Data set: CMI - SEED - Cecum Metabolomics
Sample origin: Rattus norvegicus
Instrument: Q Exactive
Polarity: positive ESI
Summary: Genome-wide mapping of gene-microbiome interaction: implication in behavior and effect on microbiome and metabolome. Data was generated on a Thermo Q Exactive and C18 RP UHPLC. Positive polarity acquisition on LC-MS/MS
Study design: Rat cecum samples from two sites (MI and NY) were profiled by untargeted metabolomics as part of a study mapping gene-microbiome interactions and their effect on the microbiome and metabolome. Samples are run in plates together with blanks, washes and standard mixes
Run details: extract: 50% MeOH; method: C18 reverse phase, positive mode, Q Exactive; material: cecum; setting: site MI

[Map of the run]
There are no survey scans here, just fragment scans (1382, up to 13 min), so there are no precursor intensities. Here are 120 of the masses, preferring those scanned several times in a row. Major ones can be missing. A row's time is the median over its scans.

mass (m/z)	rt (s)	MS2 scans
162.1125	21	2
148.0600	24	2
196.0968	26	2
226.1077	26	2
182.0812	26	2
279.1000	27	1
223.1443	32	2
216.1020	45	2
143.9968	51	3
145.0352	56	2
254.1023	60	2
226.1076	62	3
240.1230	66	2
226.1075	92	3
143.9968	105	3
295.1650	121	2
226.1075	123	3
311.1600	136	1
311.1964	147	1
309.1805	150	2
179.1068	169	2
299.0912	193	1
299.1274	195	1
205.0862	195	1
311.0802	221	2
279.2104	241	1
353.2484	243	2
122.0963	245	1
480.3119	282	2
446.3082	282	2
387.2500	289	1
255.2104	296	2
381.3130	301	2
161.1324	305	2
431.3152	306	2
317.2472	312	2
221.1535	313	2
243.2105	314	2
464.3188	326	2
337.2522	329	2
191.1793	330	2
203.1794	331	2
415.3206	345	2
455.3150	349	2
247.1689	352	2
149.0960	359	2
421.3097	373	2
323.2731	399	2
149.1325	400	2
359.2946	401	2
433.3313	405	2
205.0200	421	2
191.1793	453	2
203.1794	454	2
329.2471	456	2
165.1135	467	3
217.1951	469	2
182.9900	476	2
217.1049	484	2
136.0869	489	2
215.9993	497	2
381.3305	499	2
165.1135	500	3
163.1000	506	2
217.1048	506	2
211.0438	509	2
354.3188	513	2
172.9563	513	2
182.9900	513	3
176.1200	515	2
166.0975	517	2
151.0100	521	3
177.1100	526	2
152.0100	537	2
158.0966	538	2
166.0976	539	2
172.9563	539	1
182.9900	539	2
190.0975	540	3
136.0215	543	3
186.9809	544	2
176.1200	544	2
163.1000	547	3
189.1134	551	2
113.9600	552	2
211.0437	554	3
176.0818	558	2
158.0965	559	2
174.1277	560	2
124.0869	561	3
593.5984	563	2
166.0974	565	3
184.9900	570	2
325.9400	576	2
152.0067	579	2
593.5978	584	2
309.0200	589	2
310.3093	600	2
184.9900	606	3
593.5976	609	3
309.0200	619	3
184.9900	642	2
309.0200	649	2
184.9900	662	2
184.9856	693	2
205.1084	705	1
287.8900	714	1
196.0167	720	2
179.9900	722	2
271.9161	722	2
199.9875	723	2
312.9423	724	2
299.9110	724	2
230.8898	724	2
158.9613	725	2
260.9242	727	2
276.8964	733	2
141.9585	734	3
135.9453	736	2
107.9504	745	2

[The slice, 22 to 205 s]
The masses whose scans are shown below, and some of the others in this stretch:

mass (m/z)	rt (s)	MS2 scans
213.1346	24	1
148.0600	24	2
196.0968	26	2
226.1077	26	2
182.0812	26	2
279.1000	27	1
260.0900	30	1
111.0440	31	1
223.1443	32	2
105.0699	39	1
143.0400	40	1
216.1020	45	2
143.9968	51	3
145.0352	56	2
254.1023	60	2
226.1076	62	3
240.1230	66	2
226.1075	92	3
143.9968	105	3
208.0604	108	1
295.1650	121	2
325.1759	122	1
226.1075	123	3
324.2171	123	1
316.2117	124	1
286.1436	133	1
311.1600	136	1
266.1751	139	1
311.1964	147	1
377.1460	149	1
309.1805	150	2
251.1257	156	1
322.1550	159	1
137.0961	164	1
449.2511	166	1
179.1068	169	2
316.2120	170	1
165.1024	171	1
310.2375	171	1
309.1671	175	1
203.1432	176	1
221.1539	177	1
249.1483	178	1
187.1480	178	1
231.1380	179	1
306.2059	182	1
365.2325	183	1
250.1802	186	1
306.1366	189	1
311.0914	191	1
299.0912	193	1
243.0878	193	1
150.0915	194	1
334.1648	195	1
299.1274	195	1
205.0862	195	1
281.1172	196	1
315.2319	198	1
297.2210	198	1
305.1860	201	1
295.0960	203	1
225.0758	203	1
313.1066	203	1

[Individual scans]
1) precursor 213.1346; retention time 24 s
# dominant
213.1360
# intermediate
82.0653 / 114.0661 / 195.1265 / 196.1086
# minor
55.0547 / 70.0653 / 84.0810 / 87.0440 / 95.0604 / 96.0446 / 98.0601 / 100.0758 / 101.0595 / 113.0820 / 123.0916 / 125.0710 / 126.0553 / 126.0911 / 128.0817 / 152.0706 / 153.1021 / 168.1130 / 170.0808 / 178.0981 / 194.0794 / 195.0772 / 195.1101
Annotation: Ion formula C9H17N4O2+; adduct and structure open. Confidence 0.98.
Peak formulas, by exact mass:
- m/z 213.1360 precursor
- m/z 196.1086 C9H14N3O2+ (NH3 lost)
- m/z 178.0981 C9H12N3O+ (H2O + NH3 lost)
- m/z 168.1130 C8H14N3O+ (CH3NO lost)
- m/z 153.1021 C8H13N2O+ (CH4N2O lost)
- m/z 152.0706 C8H10NO2+ (CH7N3 lost)
- m/z 128.0817 C5H10N3O+ (C4H7NO lost)
- m/z 126.0911 C7H12NO+ (C2H5N3O lost)
- m/z 126.0553 C6H8NO2+ (C3H9N3 lost)
- m/z 125.0710 C6H9N2O+ (C3H8N2O lost)
- m/z 123.0916 C7H11N2+ (C2H6N2O2 lost)
- m/z 114.0661 C4H8N3O+ (C5H9NO lost)
- m/z 113.0820 C4H9N4+ (C5H8O2 lost)
- m/z 101.0595 C5H9O2+ (C4H8N4 lost)
- m/z 100.0758 C5H10NO+ (C4H7N3O lost)
- m/z 98.0601 C5H8NO+ (C4H9N3O lost)
- m/z 96.0446 C5H6NO+ (C4H11N3O lost)
- m/z 95.0604 C5H7N2+ (C4H10N2O2 lost)
- m/z 87.0440 C4H7O2+ (C5H10N4 lost)
- m/z 84.0810 C5H10N+ (C4H7N3O2 lost)
- m/z 82.0653 C5H8N+ (C4H9N3O2 lost)
- m/z 70.0653 C4H8N+ (C5H9N3O2 lost)
- m/z 55.0547 C4H7+ (C5H10N4O2 lost)

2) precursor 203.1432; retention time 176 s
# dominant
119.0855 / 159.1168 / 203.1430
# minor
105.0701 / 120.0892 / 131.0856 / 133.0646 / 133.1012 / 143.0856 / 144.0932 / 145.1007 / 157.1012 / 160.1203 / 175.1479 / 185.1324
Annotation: Ion formula C14H19O+; adduct and structure open. May be an in-source fragment. Confidence 0.99.
Peak formulas, by exact mass:
- m/z 203.1430 precursor
- m/z 185.1324 C14H17+ (H2O lost)
- m/z 159.1168 C12H15+ (C2H4O lost)
- m/z 157.1012 C12H13+ (C2H6O lost)
- m/z 133.0646 C9H9O+ (C5H10 lost)
- m/z 119.0855 C9H11+ (C5H8O lost)

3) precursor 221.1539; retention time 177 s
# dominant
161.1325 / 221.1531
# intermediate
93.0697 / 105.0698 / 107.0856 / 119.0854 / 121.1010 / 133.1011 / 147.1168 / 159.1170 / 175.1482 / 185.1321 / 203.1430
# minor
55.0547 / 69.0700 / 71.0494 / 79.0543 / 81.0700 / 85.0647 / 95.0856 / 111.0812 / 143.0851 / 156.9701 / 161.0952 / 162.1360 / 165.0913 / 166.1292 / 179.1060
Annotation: C14H21O2+; most likely C14H20O2 as [M+H]+. No structure assigned. Confidence 0.85.
Peak formulas, by exact mass:
- m/z 221.1531 precursor
- m/z 203.1430 C14H19O+ (H2O lost)
- m/z 185.1321 C14H17+ (2 H2O lost)
- m/z 175.1482 C13H19+ (CH2O2 lost)
- m/z 161.1325 C12H17+ (C2H4O2 lost)
- m/z 159.1170 C12H15+ (C2H6O2 lost)
- m/z 147.1168 C11H15+ (C3H6O2 lost)
- m/z 133.1011 C10H13+ (C4H8O2 lost)
- m/z 121.1010 C9H13+ (C5H8O2 lost)
- m/z 119.0854 C9H11+ (C5H10O2 lost)
- m/z 107.0856 C8H11+ (C6H10O2 lost)
- m/z 105.0698 C8H9+ (C6H12O2 lost)
- m/z 95.0856 C7H11+ (C7H10O2 lost)
- m/z 93.0697 C7H9+ (C7H12O2 lost)
- m/z 81.0700 C6H9+ (C8H12O2 lost)

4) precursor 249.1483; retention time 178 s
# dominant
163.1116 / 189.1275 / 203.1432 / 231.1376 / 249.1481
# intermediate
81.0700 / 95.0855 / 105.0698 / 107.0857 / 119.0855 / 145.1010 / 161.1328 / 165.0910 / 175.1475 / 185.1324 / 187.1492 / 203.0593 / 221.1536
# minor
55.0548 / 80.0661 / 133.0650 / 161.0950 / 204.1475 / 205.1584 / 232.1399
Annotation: Ion formula C15H21O3+; adduct and structure open. Confidence 1.00. Likely class: Prenol lipids.
Peak formulas, by exact mass:
- m/z 249.1481 precursor
- m/z 231.1376 C15H19O2+ (H2O lost)
- m/z 221.1536 C14H21O2+ (CO lost)
- m/z 205.1584 C14H21O+ (CO2 lost)
- m/z 203.1432 C14H19O+ (CH2O2 lost)
- m/z 189.1275 C13H17O+ (C2H4O2 lost)
- m/z 185.1324 C14H17+ (CH2O2 + H2O lost)
- m/z 175.1475 C13H19+ (C2H2O3 lost)
- m/z 165.0910 C10H13O2+ (C5H8O lost)
- m/z 163.1116 C11H15O+ (C4H6O2 lost)
- m/z 161.1328 C12H17+ (C3H4O3 lost)
- m/z 145.1010 C11H13+ (C4H8O3 lost)
- m/z 133.0650 C9H9O+ (C6H12O2 lost)
- m/z 119.0855 C9H11+ (C6H10O3 lost)
- m/z 107.0857 C8H11+ (C7H10O3 lost)
- m/z 105.0698 C8H9+ (C7H12O3 lost)
- m/z 95.0855 C7H11+ (C8H10O3 lost)
- m/z 81.0700 C6H9+ (C9H12O3 lost)
- m/z 55.0548 C4H7+ (C11H14O3 lost)

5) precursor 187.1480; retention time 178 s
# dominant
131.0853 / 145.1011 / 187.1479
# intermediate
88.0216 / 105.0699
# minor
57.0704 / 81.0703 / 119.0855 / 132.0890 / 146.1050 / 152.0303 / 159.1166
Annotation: Ion formula C14H19+; adduct and structure open. Confidence 1.00.
Peak formulas, by exact mass:
- m/z 187.1479 precursor
- m/z 159.1166 C12H15+ (C2H4 lost)
- m/z 145.1011 C11H13+ (C3H6 lost)
- m/z 131.0853 C10H11+ (C4H8 lost)
- m/z 119.0855 C9H11+ (C5H8 lost)
- m/z 105.0699 C8H9+ (C6H10 lost)
- m/z 57.0704 C4H9+ (C10H10 lost)

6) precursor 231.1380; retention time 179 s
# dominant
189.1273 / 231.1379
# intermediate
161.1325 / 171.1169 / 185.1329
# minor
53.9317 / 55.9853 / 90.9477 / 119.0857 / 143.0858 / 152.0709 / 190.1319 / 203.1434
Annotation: Ion formula C15H19O2+; adduct and structure open. Confidence 1.00.
Peak formulas, by exact mass:
- m/z 231.1379 precursor
- m/z 203.1434 C14H19O+ (CO lost)
- m/z 189.1273 C13H17O+ (C2H2O lost)
- m/z 185.1329 C14H17+ (CH2O2 lost)
- m/z 171.1169 C13H15+ (C2H4O2 lost)
- m/z 161.1325 C12H17+ (C3H2O2 lost)
- m/z 143.0858 C11H11+ (C4H8O2 lost)
- m/z 119.0857 C9H11+ (C6H8O2 lost)

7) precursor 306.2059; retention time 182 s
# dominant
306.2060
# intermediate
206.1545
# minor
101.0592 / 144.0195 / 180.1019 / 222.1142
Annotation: Ion formula C18H28NO3+; adduct and structure open. Confidence 0.98.
Peak formulas, by exact mass:
- m/z 306.2060 precursor
- m/z 206.1545 C13H20NO+ (C5H8O2 lost)
- m/z 180.1019 C10H14NO2+ (C8H14O lost)
- m/z 101.0592 C5H9O2+

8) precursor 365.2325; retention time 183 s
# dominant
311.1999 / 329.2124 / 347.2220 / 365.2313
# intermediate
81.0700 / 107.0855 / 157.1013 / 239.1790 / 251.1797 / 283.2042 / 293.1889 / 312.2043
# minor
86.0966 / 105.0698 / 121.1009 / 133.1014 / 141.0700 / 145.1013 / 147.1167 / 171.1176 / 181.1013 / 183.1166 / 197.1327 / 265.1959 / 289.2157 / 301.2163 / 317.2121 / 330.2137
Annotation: C21H33O5+; most likely C21H32O5 as [M+H]+. No structure assigned. Confidence 0.84.
Ranked candidates for C21H32O5 [M+H]+:
- 27% 3a,11b,21-Trihydroxy-20-oxo-5b-pregnan-18-al, CC12CCC(O)CC1CCC1C2C(O)CC2(C=O)C(C(=O)CO)CCC12
- 16% Tetrahydrocortisone, CC12CCC(O)CC1CCC1C2C(=O)CC2(C)C1CCC2(O)C(=O)CO
- 5% Tetrahydroaldosterone, CC12CCC(O)CC1CCC1C2C2CC3(C(O)O2)C(C(=O)CO)CCC13
- 52% none of these
Peak formulas, by exact mass:
- m/z 365.2313 precursor
- m/z 347.2220 C21H31O4+ (H2O lost)
- m/z 329.2124 C21H29O3+ (2 H2O lost)
- m/z 317.2121 C20H29O3+ (CH4O2 lost)
- m/z 311.1999 C21H27O2+ (3 H2O lost)
- m/z 301.2163 C20H29O2+ (CH2O2 + H2O lost)
- m/z 293.1889 C21H25O+
- m/z 289.2157 C19H29O2+ (C2H4O3 lost)
- m/z 265.1959 C20H25+
- m/z 251.1797 C19H23+
- m/z 239.1790 C18H23+
- m/z 197.1327 C15H17+
- m/z 183.1166 C14H15+
- m/z 181.1013 C14H13+
- m/z 171.1176 C13H15+ (C8H18O5 lost)
- m/z 157.1013 C12H13+
- m/z 147.1167 C11H15+
- m/z 145.1013 C11H13+
- m/z 141.0700 C11H9+
- m/z 133.1014 C10H13+
- m/z 121.1009 C9H13+
- m/z 107.0855 C8H11+
- m/z 105.0698 C8H9+
- m/z 81.0700 C6H9+

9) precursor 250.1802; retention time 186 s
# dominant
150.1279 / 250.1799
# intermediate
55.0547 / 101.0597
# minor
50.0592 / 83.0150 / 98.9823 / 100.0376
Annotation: Ion formula C15H24NO2+; adduct and structure open. Confidence 1.00.
Peak formulas, by exact mass:
- m/z 250.1799 precursor
- m/z 150.1279 C10H16N+ (C5H8O2 lost)
- m/z 101.0597 C5H9O2+ (C10H15N lost)
- m/z 55.0547 C4H7+ (C11H17NO2 lost)

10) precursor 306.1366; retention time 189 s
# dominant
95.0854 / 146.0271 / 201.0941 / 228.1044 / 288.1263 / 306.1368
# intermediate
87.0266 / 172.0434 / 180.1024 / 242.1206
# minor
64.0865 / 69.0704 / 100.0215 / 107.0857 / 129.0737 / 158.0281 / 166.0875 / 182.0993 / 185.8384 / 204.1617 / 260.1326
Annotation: C13H24NO5S+; most likely C13H23NO5S as [M+H]+. No structure assigned. Confidence 0.99. Likely class: Carboxylic acids and derivatives.
Peak formulas, by exact mass:
- m/z 306.1368 precursor
- m/z 288.1263 C13H22NO4S+ (H2O lost)
- m/z 242.1206 C12H20NO2S+ (CH2O2 + H2O lost)
- m/z 228.1044 C11H18NO2S+ (C2H6O3 lost)
- m/z 201.0941 C10H17O2S+ (C3H7NO3 lost)
- m/z 182.0993 C10H16NS+ (C3H8O5 lost)
- m/z 180.1024 C10H14NO2+
- m/z 172.0434 C7H10NO2S+ (C6H14O3 lost)
- m/z 146.0271 C5H8NO2S+ (C8H16O3 lost)
- m/z 129.0737 C7H13S+ (C6H11NO5 lost)
- m/z 107.0857 C8H11+ (C5H13NO5S lost)
- m/z 100.0215 C4H6NS+
- m/z 95.0854 C7H11+
- m/z 87.0266 C4H7S+
- m/z 69.0704 C5H9+

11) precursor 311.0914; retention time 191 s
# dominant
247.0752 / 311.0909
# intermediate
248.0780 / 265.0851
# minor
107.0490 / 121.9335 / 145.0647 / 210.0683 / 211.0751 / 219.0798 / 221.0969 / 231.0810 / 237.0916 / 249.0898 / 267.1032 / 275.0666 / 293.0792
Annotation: C18H15O5+; most likely C18H14O5 as [M+H]+. No structure assigned. Confidence 0.97.
Peak formulas, by exact mass:
- m/z 311.0909 precursor
- m/z 265.0851 C17H13O3+ (CH2O2 lost)
- m/z 247.0752 C17H11O2+ (CH2O2 + H2O lost)
- m/z 219.0798 C16H11O+ (C2H4O4 lost)
- m/z 211.0751 C14H11O2+ (C4H4O3 lost)
- m/z 107.0490 C7H7O+

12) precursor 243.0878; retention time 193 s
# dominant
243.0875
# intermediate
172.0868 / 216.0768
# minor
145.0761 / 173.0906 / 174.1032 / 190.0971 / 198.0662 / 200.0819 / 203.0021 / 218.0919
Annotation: lumichrome, C12H10N4O2, [M+H]+, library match (level 2). SMILES Cc1cc2nc3[nH]c(=O)[nH]c(=O)c3nc2cc1C. Class: Organoheterocyclic compounds / Pteridines and derivatives.
Peak formulas, by exact mass:
- m/z 243.0875 precursor
- m/z 216.0768 C11H10N3O2+ (HCN lost)
- m/z 200.0819 C11H10N3O+ (HNCO lost)
- m/z 198.0662 C11H8N3O+ (CH3NO lost)
- m/z 172.0868 C10H10N3+ (C2HNO2 lost)

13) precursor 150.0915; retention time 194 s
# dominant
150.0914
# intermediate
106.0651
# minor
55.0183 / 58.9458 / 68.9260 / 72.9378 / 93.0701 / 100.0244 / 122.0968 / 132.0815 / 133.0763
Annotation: Ion formula C9H12NO+; adduct and structure open. Confidence 0.99.
Ranked candidates for C9H11NO [M+H]+:
- 20% 4-(Dimethylamino)benzaldehyde, CN(C)c1ccc(C=O)cc1
- 3% 6-(ethenoxymethyl)-3H-azepine, C=COCC1=CN=CCC=C1
- 77% none of these
Peak formulas, by exact mass:
- m/z 150.0914 precursor
- m/z 132.0815 C9H10N+ (H2O lost)
- m/z 122.0968 C8H12N+ (CO lost)
- m/z 106.0651 C7H8N+ (C2H4O lost)
- m/z 93.0701 C7H9+ (C2H3NO lost)
- m/z 55.0183 C3H3O+ (C6H9N lost)

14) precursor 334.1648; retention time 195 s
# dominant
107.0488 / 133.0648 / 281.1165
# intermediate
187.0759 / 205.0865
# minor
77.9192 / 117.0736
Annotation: Ion formula C18H24NO5+; adduct and structure open. Confidence 1.00.
Peak formulas, by exact mass:
- m/z 281.1165 C18H17O3+ (2 H2O + NH3 lost)
- m/z 205.0865 C12H13O3+ (C6H11NO2 lost)
- m/z 187.0759 C12H11O2+ (C6H13NO3 lost)
- m/z 133.0648 C9H9O+
- m/z 107.0488 C7H7O+

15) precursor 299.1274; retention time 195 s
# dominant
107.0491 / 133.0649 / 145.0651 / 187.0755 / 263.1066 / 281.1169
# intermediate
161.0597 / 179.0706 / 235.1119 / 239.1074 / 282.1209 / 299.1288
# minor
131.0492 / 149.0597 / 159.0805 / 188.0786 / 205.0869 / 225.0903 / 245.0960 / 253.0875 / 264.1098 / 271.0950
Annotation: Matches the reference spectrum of Enterolactone. Formula C18H18O4, ion [M+H]+, structure O=C1OCC(Cc2cccc(O)c2)C1Cc1cccc(O)c1. No standard was run, so an isomer is possible. Class: Lignans, neolignans and related compounds / Furanoid lignans.
Peak formulas, by exact mass:
- m/z 299.1288 precursor
- m/z 281.1169 C18H17O3+ (H2O lost)
- m/z 263.1066 C18H15O2+ (2 H2O lost)
- m/z 239.1074 C16H15O2+ (C2H4O2 lost)
- m/z 235.1119 C17H15O+ (CH2O2 + H2O lost)
- m/z 205.0869 C12H13O3+ (C6H6O lost)
- m/z 187.0755 C12H11O2+ (C6H8O2 lost)
- m/z 179.0706 C10H11O3+ (C8H8O lost)
- m/z 161.0597 C10H9O2+ (C8H10O2 lost)
- m/z 159.0805 C11H11O+ (C7H8O3 lost)
- m/z 149.0597 C9H9O2+ (C9H10O2 lost)
- m/z 145.0651 C10H9O+ (C8H10O3 lost)
- m/z 133.0649 C9H9O+ (C9H10O3 lost)
- m/z 107.0491 C7H7O+ (C11H12O3 lost)

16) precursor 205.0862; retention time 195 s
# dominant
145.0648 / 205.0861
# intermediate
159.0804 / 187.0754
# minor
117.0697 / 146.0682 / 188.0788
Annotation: Ion formula C12H13O3+; adduct and structure open. Confidence 1.00.
Peak formulas, by exact mass:
- m/z 205.0861 precursor
- m/z 187.0754 C12H11O2+ (H2O lost)
- m/z 159.0804 C11H11O+ (CH2O2 lost)
- m/z 145.0648 C10H9O+ (C2H4O2 lost)

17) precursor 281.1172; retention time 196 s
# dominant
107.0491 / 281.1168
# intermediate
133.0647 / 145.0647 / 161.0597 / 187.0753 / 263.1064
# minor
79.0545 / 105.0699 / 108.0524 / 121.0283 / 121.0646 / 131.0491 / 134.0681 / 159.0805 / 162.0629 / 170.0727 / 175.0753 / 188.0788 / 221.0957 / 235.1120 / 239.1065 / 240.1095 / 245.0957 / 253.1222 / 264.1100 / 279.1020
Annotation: Comes out with scan 15, and together they fit one molecule, C18H18O4, as [M+H]+ there and [M+H-H2O]+ here. The ion is then C18H17O3+.
Peak formulas, by exact mass:
- m/z 281.1168 precursor
- m/z 263.1064 C18H15O2+ (H2O lost)
- m/z 239.1065 C16H15O2+ (C2H2O lost)
- m/z 235.1120 C17H15O+ (CH2O2 lost)
- m/z 187.0753 C12H11O2+ (C6H6O lost)
- m/z 161.0597 C10H9O2+ (C8H8O lost)
- m/z 159.0805 C11H11O+ (C7H6O2 lost)
- m/z 145.0647 C10H9O+ (C8H8O2 lost)
- m/z 133.0647 C9H9O+ (C9H8O2 lost)
- m/z 107.0491 C7H7O+ (C11H10O2 lost)

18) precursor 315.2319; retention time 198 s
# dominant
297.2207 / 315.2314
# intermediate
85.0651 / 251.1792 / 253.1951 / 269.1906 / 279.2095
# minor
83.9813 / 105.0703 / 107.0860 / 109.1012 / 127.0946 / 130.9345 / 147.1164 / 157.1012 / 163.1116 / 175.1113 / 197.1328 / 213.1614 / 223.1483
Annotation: Ion formula C21H31O2+; adduct and structure open. Confidence 0.99. Likely class: Steroids and steroid derivatives.
Peak formulas, by exact mass:
- m/z 315.2314 precursor
- m/z 297.2207 C21H29O+ (H2O lost)
- m/z 269.1906 C19H25O+ (C2H6O lost)
- m/z 253.1951 C19H25+ (C2H6O2 lost)
- m/z 251.1792 C19H23+
- m/z 197.1328 C15H17+ (C6H14O2 lost)
- m/z 175.1113 C12H15O+ (C9H16O lost)
- m/z 163.1116 C11H15O+ (C10H16O lost)
- m/z 157.1012 C12H13+ (C9H18O2 lost)
- m/z 147.1164 C11H15+ (C10H16O2 lost)
- m/z 109.1012 C8H13+
- m/z 107.0860 C8H11+
- m/z 105.0703 C8H9+
- m/z 85.0651 C5H9O+

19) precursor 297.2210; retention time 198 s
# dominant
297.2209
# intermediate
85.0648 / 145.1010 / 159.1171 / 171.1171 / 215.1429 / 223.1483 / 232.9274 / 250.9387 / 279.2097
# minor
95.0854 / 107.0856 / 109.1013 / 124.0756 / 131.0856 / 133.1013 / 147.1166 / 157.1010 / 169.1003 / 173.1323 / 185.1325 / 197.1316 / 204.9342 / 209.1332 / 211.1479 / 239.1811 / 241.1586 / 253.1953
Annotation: Ion formula C21H29O+; adduct and structure open. Confidence 0.96. Likely class: Steroids and steroid derivatives.
Ranked candidates:
- 26% 7-Dehydropregnenolone, CC(=O)C1CCC2C3=CC=C4CC(O)CCC4(C)C3CCC12C as [M+H-H2O]+
- 18% CC(=O)C1CCC2C3=CC=C4C=CCCC4(C)C3CCC12C as [M+H]+
- 56% none of these
Peak formulas, by exact mass:
- m/z 297.2209 precursor
- m/z 279.2097 C21H27+ (H2O lost)
- m/z 253.1953 C19H25+ (C2H4O lost)
- m/z 241.1586 C17H21O+ (C4H8 lost)
- m/z 223.1483 C17H19+ (C4H10O lost)
- m/z 215.1429 C15H19O+ (C6H10 lost)
- m/z 211.1479 C16H19+ (C5H10O lost)
- m/z 209.1332 C16H17+ (C5H12O lost)
- m/z 197.1316 C15H17+ (C6H12O lost)
- m/z 185.1325 C14H17+ (C7H12O lost)
- m/z 173.1323 C13H17+ (C8H12O lost)
- m/z 171.1171 C13H15+ (C8H14O lost)
- m/z 169.1003 C13H13+ (C8H16O lost)
- m/z 159.1171 C12H15+ (C9H14O lost)
- m/z 157.1010 C12H13+ (C9H16O lost)
- m/z 147.1166 C11H15+ (C10H14O lost)
- m/z 145.1010 C11H13+ (C10H16O lost)
- m/z 133.1013 C10H13+ (C11H16O lost)
- m/z 131.0856 C10H11+ (C11H18O lost)
- m/z 109.1013 C8H13+ (C13H16O lost)
- m/z 107.0856 C8H11+ (C13H18O lost)
- m/z 95.0854 C7H11+
- m/z 85.0648 C5H9O+

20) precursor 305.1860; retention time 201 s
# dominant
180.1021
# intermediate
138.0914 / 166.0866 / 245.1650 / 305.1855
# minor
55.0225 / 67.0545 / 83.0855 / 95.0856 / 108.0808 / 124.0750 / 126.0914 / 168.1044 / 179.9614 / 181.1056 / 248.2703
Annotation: Ion formula C17H25N2O3+; adduct and structure open. Confidence 0.98.
Peak formulas, by exact mass:
- m/z 305.1855 precursor
- m/z 245.1650 C15H21N2O+ (C2H4O2 lost)
- m/z 180.1021 C10H14NO2+ (C7H11NO lost)
- m/z 166.0866 C9H12NO2+ (C8H13NO lost)
- m/z 138.0914 C8H12NO+ (C9H13NO2 lost)
- m/z 108.0808 C7H10N+ (C10H15NO3 lost)
- m/z 95.0856 C7H11+

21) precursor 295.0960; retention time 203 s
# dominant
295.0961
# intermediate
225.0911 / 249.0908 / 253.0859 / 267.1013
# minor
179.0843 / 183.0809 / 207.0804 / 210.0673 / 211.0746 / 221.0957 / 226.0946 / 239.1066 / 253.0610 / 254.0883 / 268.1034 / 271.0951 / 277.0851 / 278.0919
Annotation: Ion formula C18H15O4+; adduct and structure open. Confidence 1.00.
Peak formulas, by exact mass:
- m/z 295.0961 precursor
- m/z 277.0851 C18H13O3+ (H2O lost)
- m/z 267.1013 C17H15O3+ (CO lost)
- m/z 253.0859 C16H13O3+ (C2H2O lost)
- m/z 249.0908 C17H13O2+ (CH2O2 lost)
- m/z 239.1066 C16H15O2+ (C2O2 lost)
- m/z 225.0911 C15H13O2+ (C3H2O2 lost)
- m/z 221.0957 C16H13O+ (C2H2O3 lost)
- m/z 211.0746 C14H11O2+ (C4H4O2 lost)

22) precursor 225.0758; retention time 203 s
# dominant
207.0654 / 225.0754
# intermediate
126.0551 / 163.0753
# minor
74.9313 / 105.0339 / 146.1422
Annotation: Tentative composition C11H13O5+. Confidence 0.80.
Ranked candidates for C11H12O5 [M+H]+:
- 9% 4-methoxy-3,5-dimethylphthalic acid, COc1c(C)cc(C(=O)O)c(C(=O)O)c1C
- 4% Phomotone, COc1c(C)cc(CO)c2c1C(=O)OC2O
- 87% none of these
Peak formulas, by exact mass:
- m/z 225.0754 precursor
- m/z 207.0654 C11H11O4+ (H2O lost)
- m/z 163.0753 C10H11O2+ (CH2O3 lost)
- m/z 105.0339 C7H5O+ (C4H8O4 lost)

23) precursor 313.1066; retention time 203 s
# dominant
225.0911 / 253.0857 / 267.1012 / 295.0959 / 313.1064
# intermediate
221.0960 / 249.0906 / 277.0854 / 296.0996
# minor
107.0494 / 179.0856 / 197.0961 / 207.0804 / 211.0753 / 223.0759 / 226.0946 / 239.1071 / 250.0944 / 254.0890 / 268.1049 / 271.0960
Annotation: C18H17O5+; most likely C18H16O5 as [M+H]+. No structure assigned. Confidence 0.90.
Peak formulas, by exact mass:
- m/z 313.1064 precursor
- m/z 295.0959 C18H15O4+ (H2O lost)
- m/z 277.0854 C18H13O3+ (2 H2O lost)
- m/z 271.0960 C16H15O4+ (C2H2O lost)
- m/z 267.1012 C17H15O3+ (CH2O2 lost)
- m/z 253.0857 C16H13O3+ (C2H4O2 lost)
- m/z 249.0906 C17H13O2+ (CH2O2 + H2O lost)
- m/z 239.1071 C16H15O2+ (C2H2O3 lost)
- m/z 225.0911 C15H13O2+ (C3H4O3 lost)
- m/z 221.0960 C16H13O+ (C2H4O4 lost)
- m/z 211.0753 C14H11O2+ (C4H6O3 lost)
- m/z 207.0804 C15H11O+ (C3H6O4 lost)

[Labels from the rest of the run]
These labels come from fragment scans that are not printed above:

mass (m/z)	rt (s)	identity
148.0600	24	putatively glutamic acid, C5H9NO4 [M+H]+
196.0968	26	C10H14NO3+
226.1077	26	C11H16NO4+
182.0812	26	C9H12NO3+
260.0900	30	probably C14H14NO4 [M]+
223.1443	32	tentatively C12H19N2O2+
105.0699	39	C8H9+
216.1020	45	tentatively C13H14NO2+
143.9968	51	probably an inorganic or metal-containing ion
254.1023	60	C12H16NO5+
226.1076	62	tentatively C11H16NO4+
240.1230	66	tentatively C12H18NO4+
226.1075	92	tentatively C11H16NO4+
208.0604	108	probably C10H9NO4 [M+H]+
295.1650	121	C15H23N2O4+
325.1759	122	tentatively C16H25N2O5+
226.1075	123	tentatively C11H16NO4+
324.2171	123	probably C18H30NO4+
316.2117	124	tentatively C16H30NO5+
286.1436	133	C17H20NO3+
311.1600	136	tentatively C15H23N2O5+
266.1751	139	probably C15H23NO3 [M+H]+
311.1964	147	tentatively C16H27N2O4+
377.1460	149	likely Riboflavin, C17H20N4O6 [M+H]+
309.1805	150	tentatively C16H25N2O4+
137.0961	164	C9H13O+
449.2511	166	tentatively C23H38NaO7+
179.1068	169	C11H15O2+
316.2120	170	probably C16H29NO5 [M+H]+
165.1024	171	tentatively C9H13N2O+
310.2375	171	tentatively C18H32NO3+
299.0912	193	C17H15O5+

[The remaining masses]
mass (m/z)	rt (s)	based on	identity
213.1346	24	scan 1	C9H17N4O2+
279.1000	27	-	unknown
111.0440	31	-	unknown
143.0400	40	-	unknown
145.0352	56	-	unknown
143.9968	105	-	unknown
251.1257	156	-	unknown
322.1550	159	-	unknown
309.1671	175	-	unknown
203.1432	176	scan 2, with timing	probably [M+H-H2O]+ of the molecule that gives 221.1539 (C14H20O2)
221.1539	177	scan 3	probably C14H20O2 [M+H]+
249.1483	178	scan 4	C15H21O3+
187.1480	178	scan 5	C14H19+
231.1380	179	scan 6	C15H19O2+
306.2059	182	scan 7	C18H28NO3+
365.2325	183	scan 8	probably C21H32O5 [M+H]+
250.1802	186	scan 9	C15H24NO2+
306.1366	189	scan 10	probably C13H23NO5S [M+H]+
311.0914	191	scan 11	probably C18H14O5 [M+H]+
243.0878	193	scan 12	putatively lumichrome, C12H10N4O2 [M+H]+
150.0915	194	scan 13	C9H12NO+
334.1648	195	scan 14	C18H24NO5+
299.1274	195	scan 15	putatively Enterolactone, C18H18O4 [M+H]+
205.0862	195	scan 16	C12H13O3+
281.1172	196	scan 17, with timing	probably [M+H-H2O]+ of the molecule that gives 299.1274 (putatively Enterolactone)
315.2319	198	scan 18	C21H31O2+
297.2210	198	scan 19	C21H29O+
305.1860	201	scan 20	C17H25N2O3+
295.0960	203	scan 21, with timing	probably [M+H-H2O]+ of the molecule that gives 313.1066 (C18H16O5)
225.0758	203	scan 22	tentatively C11H13O5+
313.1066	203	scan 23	probably C18H16O5 [M+H]+

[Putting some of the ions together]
- At 177 s, 2 masses probably come from one molecule, C14H20O2: 221.1539 [M+H]+ and 203.1432 [M+H-H2O]+.
- At 195 s, 2 masses probably come from one molecule, putatively Enterolactone (C18H18O4): 299.1274 [M+H]+ and 281.1172 [M+H-H2O]+.
- At 203 s, 2 masses probably come from one molecule, C18H16O5: 313.1066 [M+H]+ and 295.0960 [M+H-H2O]+.